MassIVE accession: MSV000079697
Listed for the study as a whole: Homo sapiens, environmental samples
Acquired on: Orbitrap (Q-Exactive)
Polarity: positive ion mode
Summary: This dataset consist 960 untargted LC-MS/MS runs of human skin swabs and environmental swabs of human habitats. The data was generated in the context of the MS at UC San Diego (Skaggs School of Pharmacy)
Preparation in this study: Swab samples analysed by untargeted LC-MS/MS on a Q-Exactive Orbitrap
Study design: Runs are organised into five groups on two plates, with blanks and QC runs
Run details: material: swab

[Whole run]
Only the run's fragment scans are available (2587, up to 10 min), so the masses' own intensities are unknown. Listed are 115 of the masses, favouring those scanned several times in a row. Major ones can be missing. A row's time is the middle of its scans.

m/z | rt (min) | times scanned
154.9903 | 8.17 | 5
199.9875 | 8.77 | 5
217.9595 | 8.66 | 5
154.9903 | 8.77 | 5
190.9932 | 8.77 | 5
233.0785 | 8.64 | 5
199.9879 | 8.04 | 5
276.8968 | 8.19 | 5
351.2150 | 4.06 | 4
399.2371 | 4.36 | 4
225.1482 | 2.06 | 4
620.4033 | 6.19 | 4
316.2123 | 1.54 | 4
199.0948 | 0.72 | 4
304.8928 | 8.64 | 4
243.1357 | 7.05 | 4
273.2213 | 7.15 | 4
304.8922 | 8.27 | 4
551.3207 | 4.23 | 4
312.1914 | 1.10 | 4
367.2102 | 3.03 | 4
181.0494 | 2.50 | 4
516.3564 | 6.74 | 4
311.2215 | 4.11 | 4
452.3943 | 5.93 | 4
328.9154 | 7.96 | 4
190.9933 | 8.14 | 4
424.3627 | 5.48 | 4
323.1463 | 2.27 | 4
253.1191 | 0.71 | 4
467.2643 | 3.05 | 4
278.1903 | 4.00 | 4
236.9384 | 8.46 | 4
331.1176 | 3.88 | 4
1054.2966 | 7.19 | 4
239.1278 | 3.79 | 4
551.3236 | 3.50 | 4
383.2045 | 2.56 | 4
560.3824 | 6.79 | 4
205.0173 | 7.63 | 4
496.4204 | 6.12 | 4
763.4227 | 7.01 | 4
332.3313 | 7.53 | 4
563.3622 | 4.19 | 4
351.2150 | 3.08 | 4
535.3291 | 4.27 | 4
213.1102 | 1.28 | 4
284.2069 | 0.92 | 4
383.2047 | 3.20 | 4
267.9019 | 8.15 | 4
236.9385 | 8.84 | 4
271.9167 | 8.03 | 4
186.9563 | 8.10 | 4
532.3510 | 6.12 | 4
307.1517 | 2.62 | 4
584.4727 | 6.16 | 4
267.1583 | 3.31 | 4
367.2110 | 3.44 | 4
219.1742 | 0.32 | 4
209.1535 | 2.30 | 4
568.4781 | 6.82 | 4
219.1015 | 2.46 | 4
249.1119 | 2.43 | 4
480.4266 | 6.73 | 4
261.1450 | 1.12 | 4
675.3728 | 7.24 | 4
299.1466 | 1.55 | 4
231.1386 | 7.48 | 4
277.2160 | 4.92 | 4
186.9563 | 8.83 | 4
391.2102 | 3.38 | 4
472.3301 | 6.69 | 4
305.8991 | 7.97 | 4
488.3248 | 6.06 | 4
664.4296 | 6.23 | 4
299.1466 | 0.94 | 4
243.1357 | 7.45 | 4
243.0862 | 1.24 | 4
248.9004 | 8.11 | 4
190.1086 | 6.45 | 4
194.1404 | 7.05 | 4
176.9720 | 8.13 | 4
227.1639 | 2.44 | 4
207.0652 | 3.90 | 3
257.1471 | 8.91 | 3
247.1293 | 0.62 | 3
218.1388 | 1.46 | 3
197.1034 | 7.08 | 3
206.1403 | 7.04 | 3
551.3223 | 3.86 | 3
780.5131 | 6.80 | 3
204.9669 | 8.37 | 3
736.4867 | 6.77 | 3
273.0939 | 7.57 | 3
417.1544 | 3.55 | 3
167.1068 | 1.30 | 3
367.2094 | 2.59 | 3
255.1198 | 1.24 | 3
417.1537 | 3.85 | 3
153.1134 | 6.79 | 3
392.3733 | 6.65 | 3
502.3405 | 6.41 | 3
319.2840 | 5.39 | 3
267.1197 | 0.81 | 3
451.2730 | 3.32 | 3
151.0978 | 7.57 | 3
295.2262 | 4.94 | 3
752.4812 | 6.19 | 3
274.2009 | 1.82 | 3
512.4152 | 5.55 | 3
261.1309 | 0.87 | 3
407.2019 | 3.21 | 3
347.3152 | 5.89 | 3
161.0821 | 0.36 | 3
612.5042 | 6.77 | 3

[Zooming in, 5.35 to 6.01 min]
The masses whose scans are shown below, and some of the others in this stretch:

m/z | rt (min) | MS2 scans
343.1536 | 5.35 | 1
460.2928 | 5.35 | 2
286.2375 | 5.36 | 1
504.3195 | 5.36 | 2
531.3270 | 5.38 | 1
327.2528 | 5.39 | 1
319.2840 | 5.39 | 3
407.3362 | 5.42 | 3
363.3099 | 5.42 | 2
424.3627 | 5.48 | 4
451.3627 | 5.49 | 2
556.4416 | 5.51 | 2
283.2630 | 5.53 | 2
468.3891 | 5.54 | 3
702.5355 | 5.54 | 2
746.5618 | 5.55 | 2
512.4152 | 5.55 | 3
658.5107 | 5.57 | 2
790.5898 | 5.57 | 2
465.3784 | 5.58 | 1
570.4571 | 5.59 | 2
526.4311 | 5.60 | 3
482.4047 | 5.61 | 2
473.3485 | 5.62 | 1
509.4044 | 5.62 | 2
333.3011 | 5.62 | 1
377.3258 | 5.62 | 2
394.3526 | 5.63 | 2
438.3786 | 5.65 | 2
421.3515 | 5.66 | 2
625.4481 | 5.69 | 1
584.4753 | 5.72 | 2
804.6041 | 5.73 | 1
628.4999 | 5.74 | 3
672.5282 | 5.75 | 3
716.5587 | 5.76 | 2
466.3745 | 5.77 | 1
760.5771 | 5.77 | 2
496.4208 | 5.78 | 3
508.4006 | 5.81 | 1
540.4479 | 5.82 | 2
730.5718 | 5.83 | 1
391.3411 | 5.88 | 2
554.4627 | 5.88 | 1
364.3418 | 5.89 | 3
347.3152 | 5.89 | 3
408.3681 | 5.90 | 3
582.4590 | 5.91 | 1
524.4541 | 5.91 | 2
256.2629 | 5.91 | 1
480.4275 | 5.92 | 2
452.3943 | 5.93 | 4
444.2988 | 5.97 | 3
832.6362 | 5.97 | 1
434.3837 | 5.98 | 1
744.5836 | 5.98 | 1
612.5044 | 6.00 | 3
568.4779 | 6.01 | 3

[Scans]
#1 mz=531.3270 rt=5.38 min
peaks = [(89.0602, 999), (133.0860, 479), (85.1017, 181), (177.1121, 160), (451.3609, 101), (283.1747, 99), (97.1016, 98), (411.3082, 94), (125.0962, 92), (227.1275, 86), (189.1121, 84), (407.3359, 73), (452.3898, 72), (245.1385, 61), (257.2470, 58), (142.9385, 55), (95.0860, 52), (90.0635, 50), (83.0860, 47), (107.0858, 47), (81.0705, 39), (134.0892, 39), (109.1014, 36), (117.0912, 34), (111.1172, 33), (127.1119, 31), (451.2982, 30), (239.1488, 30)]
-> Candidate ion formulas, none certain: C26H47N2O9+, score 0.48. Losses from the precursor: HPO3 to 451.3609. Fragments with one fitting formula: 133.0860 C6H13O3+, 97.1016 C7H13+, 95.0860 C7H11+, 89.0602 C4H9O2+, 85.1017 C6H13+. Often a marker: 133.0860 (polyethylene glycol unit), 89.0602 (polyethylene glycol unit); isomers are possible.

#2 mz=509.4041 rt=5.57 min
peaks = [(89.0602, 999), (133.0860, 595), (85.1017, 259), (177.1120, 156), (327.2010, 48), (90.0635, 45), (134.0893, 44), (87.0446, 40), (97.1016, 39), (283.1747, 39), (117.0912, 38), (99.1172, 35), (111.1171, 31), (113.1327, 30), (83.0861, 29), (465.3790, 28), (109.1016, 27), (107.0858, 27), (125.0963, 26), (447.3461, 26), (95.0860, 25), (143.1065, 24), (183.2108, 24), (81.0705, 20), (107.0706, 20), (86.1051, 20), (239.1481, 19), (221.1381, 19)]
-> Ion C27H57O8+, likely [M+H]+ of C27H56O8; structure open. (p = 0.99).
Structure candidates for C27H56O8 [M+H]+, most likely first:
- CCCCCCCCCCCCCOCCOCCOCCOCCOCCOCCOCCO 0.13
- CC(C)CCCCCCCCCCOCCOCCOCCOCCOCCOCCOCCO 0.09
- not listed 0.78
Assigned peaks:
- m/z 85.1017 C6H13+
- m/z 327.2010 C14H31O8+

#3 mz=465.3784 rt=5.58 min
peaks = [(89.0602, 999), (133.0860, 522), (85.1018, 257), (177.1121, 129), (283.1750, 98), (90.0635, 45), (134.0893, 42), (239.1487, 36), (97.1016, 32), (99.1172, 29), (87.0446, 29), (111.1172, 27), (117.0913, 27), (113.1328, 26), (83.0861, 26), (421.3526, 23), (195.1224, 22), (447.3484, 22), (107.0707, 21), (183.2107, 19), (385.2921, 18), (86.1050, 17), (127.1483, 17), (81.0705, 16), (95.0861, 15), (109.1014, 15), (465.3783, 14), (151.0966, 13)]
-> Ion C25H53O7+, likely [M+H]+ of C25H52O7; structure open. (p = 0.99). Class: Organooxygen compounds.
Assigned peaks:
- m/z 85.1018 C6H13+
- m/z 283.1750 C12H27O7+
- m/z 465.3783 C25H53O7+ precursor

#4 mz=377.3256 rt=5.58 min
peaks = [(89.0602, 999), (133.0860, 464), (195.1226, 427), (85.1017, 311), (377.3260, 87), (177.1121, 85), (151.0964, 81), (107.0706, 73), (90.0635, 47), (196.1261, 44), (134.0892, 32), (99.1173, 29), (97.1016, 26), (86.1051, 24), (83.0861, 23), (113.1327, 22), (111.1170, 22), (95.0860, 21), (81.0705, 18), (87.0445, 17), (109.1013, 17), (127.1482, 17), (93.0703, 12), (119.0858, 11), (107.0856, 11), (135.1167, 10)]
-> Ion formula C21H45O5+; adduct and structure open. (p = 1.00).
Assigned peaks:
- m/z 85.1017 C6H13+
- m/z 107.0706 C4H11O3+
- m/z 151.0964 C6H15O4+
- m/z 195.1226 C8H19O5+
- m/z 377.3260 C21H45O5+ precursor

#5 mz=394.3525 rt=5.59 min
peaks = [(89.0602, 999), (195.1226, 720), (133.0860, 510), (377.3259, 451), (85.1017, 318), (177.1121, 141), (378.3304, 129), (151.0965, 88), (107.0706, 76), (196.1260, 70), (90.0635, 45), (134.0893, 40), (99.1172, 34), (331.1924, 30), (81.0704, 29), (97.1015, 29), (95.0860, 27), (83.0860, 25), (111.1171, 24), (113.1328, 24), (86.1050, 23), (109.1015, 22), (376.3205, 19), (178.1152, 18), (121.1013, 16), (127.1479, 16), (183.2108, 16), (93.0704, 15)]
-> Ion C21H48NO5+, likely [M+NH4]+ of C21H44O5; structure open. (p = 0.96). Class: Organooxygen compounds.
Assigned peaks:
- m/z 85.1017 C6H13+
- m/z 107.0706 C4H11O3+
- m/z 151.0965 C6H15O4+
- m/z 195.1226 C8H19O5+
- m/z 377.3259 C21H45O5+ (NH3 lost)

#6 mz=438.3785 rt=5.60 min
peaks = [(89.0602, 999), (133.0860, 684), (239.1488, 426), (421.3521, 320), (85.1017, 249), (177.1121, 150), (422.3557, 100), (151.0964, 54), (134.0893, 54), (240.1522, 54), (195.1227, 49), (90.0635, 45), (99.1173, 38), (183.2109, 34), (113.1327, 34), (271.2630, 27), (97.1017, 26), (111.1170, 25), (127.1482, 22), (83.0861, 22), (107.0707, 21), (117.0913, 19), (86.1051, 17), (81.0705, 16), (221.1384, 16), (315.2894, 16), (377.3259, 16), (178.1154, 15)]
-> Ion C23H52NO6+, likely [M+NH4]+ of C23H48O6; structure open. (p = 0.99). Class: Organooxygen compounds.
Assigned peaks:
- m/z 85.1017 C6H13+
- m/z 151.0964 C6H15O4+
- m/z 195.1227 C8H19O5+
- m/z 239.1488 C10H23O6+
- m/z 421.3521 C23H49O6+ (NH3 lost)

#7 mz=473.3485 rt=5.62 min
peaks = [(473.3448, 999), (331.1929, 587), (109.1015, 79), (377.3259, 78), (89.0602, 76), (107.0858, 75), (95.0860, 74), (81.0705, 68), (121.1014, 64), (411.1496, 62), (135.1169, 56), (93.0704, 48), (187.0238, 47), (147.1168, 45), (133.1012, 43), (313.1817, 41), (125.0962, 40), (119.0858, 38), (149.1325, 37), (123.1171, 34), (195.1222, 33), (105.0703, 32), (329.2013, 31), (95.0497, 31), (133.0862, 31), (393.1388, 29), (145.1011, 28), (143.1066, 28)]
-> Fragments with one fitting formula: 149.1325 C11H17+, 147.1168 C11H15+, 135.1169 C10H15+, 133.1012 C10H13+, 133.0862 C6H13O3+, 123.1171 C9H15+, 121.1014 C9H13+, 119.0858 C9H11+, 109.1015 C8H13+, 107.0858 C8H11+, 105.0703 C8H9+, 95.0860 C7H11+, 95.0497 C6H7O+, 93.0704 C7H9+, 89.0602 C4H9O2+, 81.0705 C6H9+.

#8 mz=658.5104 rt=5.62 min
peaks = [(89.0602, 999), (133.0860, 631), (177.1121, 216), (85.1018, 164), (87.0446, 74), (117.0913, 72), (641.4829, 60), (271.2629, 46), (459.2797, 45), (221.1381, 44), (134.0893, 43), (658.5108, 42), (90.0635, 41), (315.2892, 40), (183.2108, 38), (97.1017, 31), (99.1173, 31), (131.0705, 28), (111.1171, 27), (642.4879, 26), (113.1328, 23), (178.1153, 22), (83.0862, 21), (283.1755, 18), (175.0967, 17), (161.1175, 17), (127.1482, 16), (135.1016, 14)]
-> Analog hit: Polidocanol | CCCCCCCCCCCCOCCOCCOCCOCCOCCOCCOCCOCCOCCO | [M+NH4]+ | delta +58.0419 | +C3H6O. That gives C33H68O11 ([M+NH4]+). The link is tentative.
Assigned peaks:
- m/z 83.0862 C6H11+
- m/z 85.1018 C6H13+
- m/z 87.0446 C4H7O2+
- m/z 89.0602 C4H9O2+
- m/z 97.1017 C7H13+
- m/z 99.1173 C7H15+
- m/z 111.1171 C8H15+
- m/z 113.1328 C8H17+
- m/z 117.0913 C6H13O2+
- m/z 127.1482 C9H19+
- m/z 131.0705 C6H11O3+
- m/z 133.0860 C6H13O3+
- m/z 135.1016 C6H15O3+
- m/z 161.1175 C8H17O3+
- m/z 175.0967 C8H15O4+
- m/z 177.1121 C8H17O4+
- m/z 221.1381 C10H21O5+
- m/z 271.2629 C17H35O2+
- m/z 283.1755 C12H27O7+
- m/z 315.2892 C19H39O3+
- m/z 641.4829 C33H69O11+ (NH3 lost)
- m/z 658.5108 C33H72NO11+ precursor

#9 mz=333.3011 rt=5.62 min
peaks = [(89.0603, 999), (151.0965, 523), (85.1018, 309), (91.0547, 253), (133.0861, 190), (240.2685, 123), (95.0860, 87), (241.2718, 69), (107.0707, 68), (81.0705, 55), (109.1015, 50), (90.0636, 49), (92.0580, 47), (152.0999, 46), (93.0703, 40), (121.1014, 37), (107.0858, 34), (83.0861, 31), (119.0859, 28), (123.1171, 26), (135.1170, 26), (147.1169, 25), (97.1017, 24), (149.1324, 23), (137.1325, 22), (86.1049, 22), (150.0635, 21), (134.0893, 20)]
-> Ion formula C19H41O4+; adduct and structure open. (p = 1.00). Class: Organooxygen compounds.
Assigned peaks:
- m/z 81.0705 C6H9+
- m/z 85.1018 C6H13+
- m/z 91.0547 C7H7+
- m/z 93.0703 C7H9+
- m/z 95.0860 C7H11+
- m/z 107.0707 C4H11O3+
- m/z 109.1015 C8H13+
- m/z 151.0965 C6H15O4+

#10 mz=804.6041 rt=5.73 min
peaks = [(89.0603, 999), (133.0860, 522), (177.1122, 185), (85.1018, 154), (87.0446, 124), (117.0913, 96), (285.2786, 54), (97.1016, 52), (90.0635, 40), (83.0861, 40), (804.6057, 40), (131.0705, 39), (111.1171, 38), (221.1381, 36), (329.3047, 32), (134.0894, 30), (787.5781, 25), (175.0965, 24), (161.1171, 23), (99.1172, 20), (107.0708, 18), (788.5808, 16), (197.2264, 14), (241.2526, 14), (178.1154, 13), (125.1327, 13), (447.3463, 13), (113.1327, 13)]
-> Ion C40H86NO14+, likely [M+NH4]+ of C40H82O14; structure open. (p = 0.93). Class: Organooxygen compounds.
Structure candidates for C40H82O14 [M+NH4]+, most likely first:
- CCCCCCCCCCCCCCOCCOCCOCCOCCOCCOCCOCCOCCOCCOCCOCCOCCOCCO 0.49
- not listed 0.51
Assigned peaks:
- m/z 85.1018 C6H13+
- m/z 87.0446 C4H7O2+
- m/z 89.0603 C4H9O2+
- m/z 97.1016 C7H13+
- m/z 117.0913 C6H13O2+
- m/z 133.0860 C6H13O3+
- m/z 177.1122 C8H17O4+
- m/z 285.2786 C18H37O2+
- m/z 804.6057 C40H86NO14+ precursor

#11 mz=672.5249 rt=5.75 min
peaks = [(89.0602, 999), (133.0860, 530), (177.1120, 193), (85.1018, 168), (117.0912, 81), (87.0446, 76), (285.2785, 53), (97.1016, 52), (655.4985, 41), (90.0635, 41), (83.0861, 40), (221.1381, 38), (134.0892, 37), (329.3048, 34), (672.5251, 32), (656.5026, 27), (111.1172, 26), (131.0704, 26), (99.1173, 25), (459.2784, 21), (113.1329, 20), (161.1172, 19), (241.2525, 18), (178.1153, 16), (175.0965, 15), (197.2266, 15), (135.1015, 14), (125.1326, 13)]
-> Ion C34H74NO11+, likely [M+NH4]+ of C34H70O11; structure open. (p = 0.98). Class: Organooxygen compounds.
Structure candidates for C34H70O11 [M+NH4]+, most likely first:
- CCCCCCCCCCCCCCOCCOCCOCCOCCOCCOCCOCCOCCOCCOCCO 0.50
- not listed 0.50
Assigned peaks:
- m/z 85.1018 C6H13+
- m/z 87.0446 C4H7O2+
- m/z 89.0602 C4H9O2+
- m/z 97.1016 C7H13+
- m/z 117.0912 C6H13O2+
- m/z 133.0860 C6H13O3+
- m/z 177.1120 C8H17O4+
- m/z 285.2785 C18H37O2+
- m/z 655.4985 C34H71O11+ (NH3 lost)
- m/z 672.5251 C34H74NO11+ precursor

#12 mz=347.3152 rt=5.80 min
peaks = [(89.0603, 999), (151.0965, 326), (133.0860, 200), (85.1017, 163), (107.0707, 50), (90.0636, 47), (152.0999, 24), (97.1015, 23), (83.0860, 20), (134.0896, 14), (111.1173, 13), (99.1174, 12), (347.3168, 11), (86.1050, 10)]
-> Ion formula C20H43O4+; adduct and structure open. (p = 1.00). Class: Organooxygen compounds.
Assigned peaks:
- m/z 85.1017 C6H13+
- m/z 107.0707 C4H11O3+
- m/z 151.0965 C6H15O4+
- m/z 347.3168 C20H43O4+ precursor

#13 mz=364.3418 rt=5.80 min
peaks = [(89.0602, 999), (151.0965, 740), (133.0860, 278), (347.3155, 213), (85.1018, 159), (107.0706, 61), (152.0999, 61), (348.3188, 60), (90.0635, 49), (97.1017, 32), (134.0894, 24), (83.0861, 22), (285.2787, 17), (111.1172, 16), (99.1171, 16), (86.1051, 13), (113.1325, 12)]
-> [M+NH4]+ of C20H42O4; a weak lead is 2-[2-(2-tetradecoxyethoxy)ethoxy]ethanol, CCCCCCCCCCCCCCOCCOCCOCCO or something close to it. (p = 0.61). Class: Organooxygen compounds.
Assigned peaks:
- m/z 85.1018 C6H13+
- m/z 107.0706 C4H11O3+
- m/z 151.0965 C6H15O4+
- m/z 347.3155 C20H43O4+ (NH3 lost)

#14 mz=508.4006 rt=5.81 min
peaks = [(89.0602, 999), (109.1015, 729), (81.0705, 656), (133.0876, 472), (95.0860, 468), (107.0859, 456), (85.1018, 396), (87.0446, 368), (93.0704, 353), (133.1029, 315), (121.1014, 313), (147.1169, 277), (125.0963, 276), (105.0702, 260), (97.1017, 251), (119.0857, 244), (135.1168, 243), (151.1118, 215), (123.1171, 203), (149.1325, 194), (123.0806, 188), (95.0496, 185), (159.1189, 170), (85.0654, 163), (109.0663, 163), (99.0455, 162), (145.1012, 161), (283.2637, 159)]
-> Ion C30H54NO5+, likely [M+NH4]+ of C30H50O5; structure open. (p = 0.86).
Assigned peaks:
- m/z 81.0705 C6H9+
- m/z 85.0654 C5H9O+
- m/z 85.1018 C6H13+
- m/z 87.0446 C4H7O2+
- m/z 93.0704 C7H9+
- m/z 95.0496 C6H7O+
- m/z 95.0860 C7H11+
- m/z 97.1017 C7H13+
- m/z 105.0702 C8H9+
- m/z 107.0859 C8H11+
- m/z 109.1015 C8H13+
- m/z 119.0857 C9H11+
- m/z 121.1014 C9H13+
- m/z 123.0806 C8H11O+
- m/z 123.1171 C9H15+
- m/z 135.1168 C10H15+
- m/z 145.1012 C11H13+
- m/z 147.1169 C11H15+
- m/z 149.1325 C11H17+
- m/z 151.1118 C10H15O+
- m/z 283.2637 C18H35O2+

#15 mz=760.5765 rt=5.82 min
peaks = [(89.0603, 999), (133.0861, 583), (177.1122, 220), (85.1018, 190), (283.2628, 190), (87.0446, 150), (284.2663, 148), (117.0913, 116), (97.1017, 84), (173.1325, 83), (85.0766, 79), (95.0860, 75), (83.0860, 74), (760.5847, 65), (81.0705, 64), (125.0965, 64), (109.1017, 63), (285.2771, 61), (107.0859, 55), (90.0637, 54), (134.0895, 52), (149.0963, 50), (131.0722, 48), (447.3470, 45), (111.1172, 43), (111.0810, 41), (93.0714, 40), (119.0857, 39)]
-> Ion C38H82NO13+, likely [M+NH4]+ of C38H78O13; structure open. (p = 0.95).
Structure candidates for C38H78O13 [M+NH4]+, most likely first:
- CCCCCCCCCCCCCCOCCOCCOCCOCCOCCOCCOCCOCCOCCOCCOCCOCCO 0.48
- not listed 0.52
Assigned peaks:
- m/z 81.0705 C6H9+
- m/z 83.0860 C6H11+
- m/z 85.1018 C6H13+
- m/z 87.0446 C4H7O2+
- m/z 89.0603 C4H9O2+
- m/z 95.0860 C7H11+
- m/z 97.1017 C7H13+
- m/z 107.0859 C8H11+
- m/z 109.1017 C8H13+
- m/z 111.0810 C7H11O+
- m/z 111.1172 C8H15+
- m/z 117.0913 C6H13O2+
- m/z 133.0861 C6H13O3+
- m/z 149.0963 C10H13O+
- m/z 173.1325 C13H17+
- m/z 177.1122 C8H17O4+
- m/z 283.2628 C18H35O2+
- m/z 760.5847 C38H82NO13+ precursor

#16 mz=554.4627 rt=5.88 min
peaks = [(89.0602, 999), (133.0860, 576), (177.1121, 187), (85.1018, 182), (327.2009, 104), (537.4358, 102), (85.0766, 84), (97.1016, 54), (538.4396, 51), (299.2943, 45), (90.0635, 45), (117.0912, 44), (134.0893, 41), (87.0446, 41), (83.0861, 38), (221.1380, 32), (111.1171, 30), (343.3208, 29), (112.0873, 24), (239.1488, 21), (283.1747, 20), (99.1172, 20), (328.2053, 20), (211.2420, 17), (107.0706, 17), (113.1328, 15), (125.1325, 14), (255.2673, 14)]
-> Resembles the [M+NH4]+ spectrum of Polidocanol (CCCCCCCCCCCCOCCOCCOCCOCCOCCOCCOCCOCCOCCO, m/z 600.4681); the precursor differs by -CH2O2. Formula C29H60O8, [M+NH4]+. Treat the relationship as a lead only.
Assigned peaks:
- m/z 83.0861 C6H11+
- m/z 85.1018 C6H13+
- m/z 87.0446 C4H7O2+
- m/z 97.1016 C7H13+
- m/z 99.1172 C7H15+
- m/z 107.0706 C4H11O3+
- m/z 111.1171 C8H15+
- m/z 113.1328 C8H17+
- m/z 117.0912 C6H13O2+
- m/z 125.1325 C9H17+
- m/z 211.2420 C15H31+
- m/z 239.1488 C10H23O6+
- m/z 255.2673 C17H35O+
- m/z 283.1747 C12H27O7+
- m/z 327.2009 C14H31O8+
- m/z 537.4358 C29H61O8+ (NH3 lost)

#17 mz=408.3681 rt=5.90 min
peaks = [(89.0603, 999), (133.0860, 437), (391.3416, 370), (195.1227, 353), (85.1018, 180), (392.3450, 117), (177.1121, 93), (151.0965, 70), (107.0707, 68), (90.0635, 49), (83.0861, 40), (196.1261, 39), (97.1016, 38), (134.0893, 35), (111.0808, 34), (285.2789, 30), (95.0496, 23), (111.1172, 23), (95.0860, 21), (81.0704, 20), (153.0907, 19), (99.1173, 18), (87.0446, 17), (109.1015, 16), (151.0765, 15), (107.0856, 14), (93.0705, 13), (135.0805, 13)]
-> [M+NH4]+ of C22H46O5; a weak lead is 2-[2-[2-(2-tetradecoxyethoxy)ethoxy]ethoxy]ethanol, CCCCCCCCCCCCCCOCCOCCOCCOCCO or something close to it. (p = 0.69).
Assigned peaks:
- m/z 85.1018 C6H13+
- m/z 107.0707 C4H11O3+
- m/z 151.0965 C6H15O4+
- m/z 195.1227 C8H19O5+
- m/z 391.3416 C22H47O5+ (NH3 lost)

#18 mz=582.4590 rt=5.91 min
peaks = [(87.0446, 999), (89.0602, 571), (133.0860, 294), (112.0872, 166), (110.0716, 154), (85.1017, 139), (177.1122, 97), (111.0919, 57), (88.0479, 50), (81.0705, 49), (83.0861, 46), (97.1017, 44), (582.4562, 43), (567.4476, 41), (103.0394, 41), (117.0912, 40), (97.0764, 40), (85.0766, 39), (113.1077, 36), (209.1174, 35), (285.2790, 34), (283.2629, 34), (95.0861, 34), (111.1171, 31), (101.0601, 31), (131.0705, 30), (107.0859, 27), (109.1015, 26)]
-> Ion C30H64NO9+, likely [M+NH4]+ of C30H60O9; structure open. (p = 0.93).
Structure candidates for C30H60O9 [M+NH4]+, most likely first:
- CCCCCCCCCCCCCCOCCOCCOCCOCCOCCOCCOCCOC(C)=O (in silico) 0.17
- not listed 0.83
Assigned peaks:
- m/z 81.0705 C6H9+
- m/z 83.0861 C6H11+
- m/z 85.1017 C6H13+
- m/z 87.0446 C4H7O2+
- m/z 89.0602 C4H9O2+
- m/z 97.1017 C7H13+
- m/z 103.0394 C4H7O3+
- m/z 117.0912 C6H13O2+
- m/z 133.0860 C6H13O3+
- m/z 177.1122 C8H17O4+
- m/z 582.4562 C30H64NO9+ precursor

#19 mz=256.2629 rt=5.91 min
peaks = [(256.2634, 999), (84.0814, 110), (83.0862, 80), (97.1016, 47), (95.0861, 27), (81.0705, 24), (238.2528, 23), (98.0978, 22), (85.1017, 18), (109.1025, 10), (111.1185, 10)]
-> Ion C16H34NO+, likely [M+H]+ of C16H33NO; structure open. (p = 0.94).
Assigned peaks:
- m/z 81.0705 C6H9+
- m/z 83.0862 C6H11+
- m/z 84.0814 C5H10N+
- m/z 85.1017 C6H13+
- m/z 95.0861 C7H11+
- m/z 97.1016 C7H13+
- m/z 238.2528 C16H32N+ (H2O lost)
- m/z 256.2634 C16H34NO+ precursor

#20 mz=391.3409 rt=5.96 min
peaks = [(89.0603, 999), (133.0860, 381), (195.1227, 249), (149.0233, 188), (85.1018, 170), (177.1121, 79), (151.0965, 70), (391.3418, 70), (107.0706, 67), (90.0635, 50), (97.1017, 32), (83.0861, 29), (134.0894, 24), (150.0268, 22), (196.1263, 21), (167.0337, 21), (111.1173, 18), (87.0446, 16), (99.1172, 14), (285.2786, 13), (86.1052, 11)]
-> Elutes with scan 17, and together they fit one molecule, C22H46O5, as [M+NH4]+ there and [M+H]+ here. That would make the ion C22H47O5+.
Assigned peaks:
- m/z 85.1018 C6H13+
- m/z 107.0706 C4H11O3+
- m/z 151.0965 C6H15O4+
- m/z 195.1227 C8H19O5+
- m/z 391.3418 C22H47O5+ precursor

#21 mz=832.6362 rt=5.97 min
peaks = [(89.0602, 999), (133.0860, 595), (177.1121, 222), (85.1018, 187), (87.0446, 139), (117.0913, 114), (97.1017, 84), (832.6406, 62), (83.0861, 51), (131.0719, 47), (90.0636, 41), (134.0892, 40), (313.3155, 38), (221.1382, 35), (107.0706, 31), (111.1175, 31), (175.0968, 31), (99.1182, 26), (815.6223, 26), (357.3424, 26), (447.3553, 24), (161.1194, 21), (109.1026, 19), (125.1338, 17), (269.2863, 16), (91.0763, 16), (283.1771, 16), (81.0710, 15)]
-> Ion C42H90NO14+, likely [M+NH4]+ of C42H86O14; structure open. (p = 0.96). Class: Organooxygen compounds.
Assigned peaks:
- m/z 83.0861 C6H11+
- m/z 85.1018 C6H13+
- m/z 87.0446 C4H7O2+
- m/z 89.0602 C4H9O2+
- m/z 97.1017 C7H13+
- m/z 117.0913 C6H13O2+
- m/z 133.0860 C6H13O3+
- m/z 177.1121 C8H17O4+
- m/z 832.6406 C42H90NO14+ precursor

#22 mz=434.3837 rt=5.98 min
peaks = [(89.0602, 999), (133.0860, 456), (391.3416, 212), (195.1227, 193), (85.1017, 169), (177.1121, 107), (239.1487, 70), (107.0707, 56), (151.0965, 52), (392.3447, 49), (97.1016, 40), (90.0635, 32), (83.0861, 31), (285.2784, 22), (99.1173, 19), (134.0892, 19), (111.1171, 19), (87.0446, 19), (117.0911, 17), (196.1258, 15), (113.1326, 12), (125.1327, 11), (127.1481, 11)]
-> Ion formula C24H52NO5+; adduct and structure open. (p = 0.99). Class: Organooxygen compounds.
Assigned peaks:
- m/z 85.1017 C6H13+
- m/z 97.1016 C7H13+
- m/z 107.0707 C4H11O3+
- m/z 151.0965 C6H15O4+
- m/z 195.1227 C8H19O5+
- m/z 391.3416 C22H47O5+ (C2H5N lost)

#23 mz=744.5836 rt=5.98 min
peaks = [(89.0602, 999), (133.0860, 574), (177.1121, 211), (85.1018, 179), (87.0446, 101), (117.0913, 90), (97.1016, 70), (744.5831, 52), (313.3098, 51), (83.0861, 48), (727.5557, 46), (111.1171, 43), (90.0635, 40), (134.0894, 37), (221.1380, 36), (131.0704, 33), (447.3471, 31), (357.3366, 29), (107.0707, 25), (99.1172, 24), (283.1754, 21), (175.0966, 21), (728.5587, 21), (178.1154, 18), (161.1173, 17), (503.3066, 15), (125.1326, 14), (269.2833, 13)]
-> Ion C38H82NO12+, likely [M+NH4]+ of C38H78O12; structure open. (p = 0.96). Class: Organooxygen compounds.
Structure candidates for C38H78O12 [M+NH4]+, most likely first:
- CCCCCCCCCCCCCCCCOCCOCCOCCOCCOCCOCCOCCOCCOCCOCCOCCO 0.44
- not listed 0.56
Assigned peaks:
- m/z 83.0861 C6H11+
- m/z 85.1018 C6H13+
- m/z 87.0446 C4H7O2+
- m/z 89.0602 C4H9O2+
- m/z 97.1016 C7H13+
- m/z 111.1171 C8H15+
- m/z 117.0913 C6H13O2+
- m/z 133.0860 C6H13O3+
- m/z 177.1121 C8H17O4+
- m/z 313.3098 C20H41O2+
- m/z 727.5557 C38H79O12+ (NH3 lost)
- m/z 744.5831 C38H82NO12+ precursor

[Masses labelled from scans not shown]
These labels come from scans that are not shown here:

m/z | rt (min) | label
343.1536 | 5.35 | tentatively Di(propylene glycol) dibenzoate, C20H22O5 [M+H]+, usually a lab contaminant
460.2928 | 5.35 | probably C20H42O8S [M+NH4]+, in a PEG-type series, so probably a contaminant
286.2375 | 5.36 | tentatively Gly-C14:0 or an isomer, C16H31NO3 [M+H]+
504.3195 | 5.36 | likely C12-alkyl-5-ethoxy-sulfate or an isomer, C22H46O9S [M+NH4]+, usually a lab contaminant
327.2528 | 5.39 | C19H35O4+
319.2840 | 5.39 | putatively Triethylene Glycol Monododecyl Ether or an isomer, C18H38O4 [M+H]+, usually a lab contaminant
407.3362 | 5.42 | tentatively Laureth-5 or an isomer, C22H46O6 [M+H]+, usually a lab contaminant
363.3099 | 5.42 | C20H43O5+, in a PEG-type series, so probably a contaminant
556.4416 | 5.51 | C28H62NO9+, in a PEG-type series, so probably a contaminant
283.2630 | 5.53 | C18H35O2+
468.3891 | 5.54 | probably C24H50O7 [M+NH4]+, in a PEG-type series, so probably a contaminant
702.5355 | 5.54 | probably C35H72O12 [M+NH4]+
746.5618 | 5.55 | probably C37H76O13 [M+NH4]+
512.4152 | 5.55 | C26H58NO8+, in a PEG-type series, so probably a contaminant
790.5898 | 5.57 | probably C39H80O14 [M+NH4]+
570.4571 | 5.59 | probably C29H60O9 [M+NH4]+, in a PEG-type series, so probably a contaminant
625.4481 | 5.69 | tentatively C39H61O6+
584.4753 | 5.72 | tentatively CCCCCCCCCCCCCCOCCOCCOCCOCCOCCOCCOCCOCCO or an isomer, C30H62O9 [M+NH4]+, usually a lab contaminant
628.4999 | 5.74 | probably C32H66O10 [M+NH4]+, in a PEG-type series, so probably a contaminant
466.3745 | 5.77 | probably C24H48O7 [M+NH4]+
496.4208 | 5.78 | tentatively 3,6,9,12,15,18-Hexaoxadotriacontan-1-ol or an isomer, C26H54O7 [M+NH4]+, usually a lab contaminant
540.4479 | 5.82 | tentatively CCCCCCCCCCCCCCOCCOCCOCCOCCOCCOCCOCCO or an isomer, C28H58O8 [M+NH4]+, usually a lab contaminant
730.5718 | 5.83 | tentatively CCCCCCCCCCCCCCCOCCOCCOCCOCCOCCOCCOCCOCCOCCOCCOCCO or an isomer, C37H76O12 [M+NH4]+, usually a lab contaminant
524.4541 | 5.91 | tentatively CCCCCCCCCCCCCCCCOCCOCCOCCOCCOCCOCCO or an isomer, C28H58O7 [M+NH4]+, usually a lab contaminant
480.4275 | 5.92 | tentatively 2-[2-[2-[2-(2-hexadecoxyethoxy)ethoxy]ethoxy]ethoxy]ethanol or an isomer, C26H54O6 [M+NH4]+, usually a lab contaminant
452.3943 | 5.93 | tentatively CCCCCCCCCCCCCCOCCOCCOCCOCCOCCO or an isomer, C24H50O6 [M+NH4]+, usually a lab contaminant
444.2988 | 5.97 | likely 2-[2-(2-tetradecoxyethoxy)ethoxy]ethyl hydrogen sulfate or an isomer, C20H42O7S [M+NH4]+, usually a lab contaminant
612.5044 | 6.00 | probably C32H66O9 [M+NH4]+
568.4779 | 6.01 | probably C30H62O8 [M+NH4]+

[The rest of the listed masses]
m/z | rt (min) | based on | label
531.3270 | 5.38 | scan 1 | unknown
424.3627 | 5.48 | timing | probably [M+NH4]+ of the molecule that gives 407.3362 (tentatively Laureth-5 or an isomer), usually a lab contaminant
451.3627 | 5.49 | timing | probably [M+H]+ of the molecule that gives 468.3891 (C24H50O7), in a PEG-type series, so probably a contaminant
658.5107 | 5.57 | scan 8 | probably C33H68O11 [M+NH4]+
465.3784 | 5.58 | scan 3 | probably C25H52O7 [M+H]+, in a PEG-type series, so probably a contaminant
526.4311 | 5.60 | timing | probably [M+NH4]+ of the molecule that gives 509.4044 (C27H56O8), in a PEG-type series, so probably a contaminant
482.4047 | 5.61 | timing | probably [M+NH4]+ of the molecule that gives 465.3784 (C25H52O7), in a PEG-type series, so probably a contaminant
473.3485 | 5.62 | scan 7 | unknown
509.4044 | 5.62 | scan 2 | probably C27H56O8 [M+H]+, in a PEG-type series, so probably a contaminant
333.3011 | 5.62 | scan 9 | C19H41O4+
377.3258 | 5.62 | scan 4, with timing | probably [M+H]+ of the molecule that gives 394.3526 (C21H44O5), in a PEG-type series, so probably a contaminant
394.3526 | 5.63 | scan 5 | probably C21H44O5 [M+NH4]+, in a PEG-type series, so probably a contaminant
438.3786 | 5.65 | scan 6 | probably C23H48O6 [M+NH4]+, in a PEG-type series, so probably a contaminant
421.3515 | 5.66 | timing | probably [M+H]+ of the molecule that gives 438.3786 (C23H48O6), in a PEG-type series, so probably a contaminant
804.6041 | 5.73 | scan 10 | probably C40H82O14 [M+NH4]+
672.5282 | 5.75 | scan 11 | probably C34H70O11 [M+NH4]+, in a PEG-type series, so probably a contaminant
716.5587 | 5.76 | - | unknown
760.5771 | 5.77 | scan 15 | probably C38H78O13 [M+NH4]+
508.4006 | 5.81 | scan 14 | probably C30H50O5 [M+NH4]+
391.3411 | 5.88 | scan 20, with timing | probably [M+H]+ of the molecule that gives 408.3681 (C22H46O5), usually a lab contaminant
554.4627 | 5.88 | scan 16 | probably C29H60O8 [M+NH4]+, in a PEG-type series, so probably a contaminant
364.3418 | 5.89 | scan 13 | tentatively 2-[2-(2-tetradecoxyethoxy)ethoxy]ethanol or an isomer, C20H42O4 [M+NH4]+, usually a lab contaminant
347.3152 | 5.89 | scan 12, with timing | probably [M+H]+ of the molecule that gives 364.3418 (tentatively 2-[2-(2-tetradecoxyethoxy)ethoxy]ethanol or an isomer), usually a lab contaminant
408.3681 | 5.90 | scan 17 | tentatively 2-[2-[2-(2-tetradecoxyethoxy)ethoxy]ethoxy]ethanol or an isomer, C22H46O5 [M+NH4]+, usually a lab contaminant
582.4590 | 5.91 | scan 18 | probably C30H60O9 [M+NH4]+
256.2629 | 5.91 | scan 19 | probably C16H33NO [M+H]+
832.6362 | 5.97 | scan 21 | probably C42H86O14 [M+NH4]+
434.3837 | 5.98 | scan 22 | C24H52NO5+
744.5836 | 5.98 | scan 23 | probably C38H78O12 [M+NH4]+

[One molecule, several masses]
- At 5.42 min, 2 masses probably come from one molecule, tentatively Laureth-5 or an isomer (C22H46O6), usually a lab contaminant: 407.3362 [M+H]+ and 424.3627 [M+NH4]+.
- At 5.54 min, 2 masses probably come from one molecule, C24H50O7, in a PEG-type series, so probably a contaminant: 468.3891 [M+NH4]+ and 451.3627 [M+H]+.
- At 5.58 min, 2 masses probably come from one molecule, C25H52O7, in a PEG-type series, so probably a contaminant: 465.3784 [M+H]+ and 482.4047 [M+NH4]+.
- At 5.62 min, 2 masses probably come from one molecule, C27H56O8, in a PEG-type series, so probably a contaminant: 509.4044 [M+H]+ and 526.4311 [M+NH4]+.
- At 5.63 min, 2 masses probably come from one molecule, C21H44O5, in a PEG-type series, so probably a contaminant: 394.3526 [M+NH4]+ and 377.3258 [M+H]+.
- At 5.65 min, 2 masses probably come from one molecule, C23H48O6, in a PEG-type series, so probably a contaminant: 438.3786 [M+NH4]+ and 421.3515 [M+H]+.
- At 5.89 min, 2 masses probably come from one molecule, tentatively 2-[2-(2-tetradecoxyethoxy)ethoxy]ethanol or an isomer (C20H42O4), usually a lab contaminant: 364.3418 [M+NH4]+ and 347.3152 [M+H]+.
- At 5.90 min, 2 masses probably come from one molecule, tentatively 2-[2-[2-(2-tetradecoxyethoxy)ethoxy]ethoxy]ethanol or an isomer (C22H46O5), usually a lab contaminant: 408.3681 [M+NH4]+ and 391.3411 [M+H]+.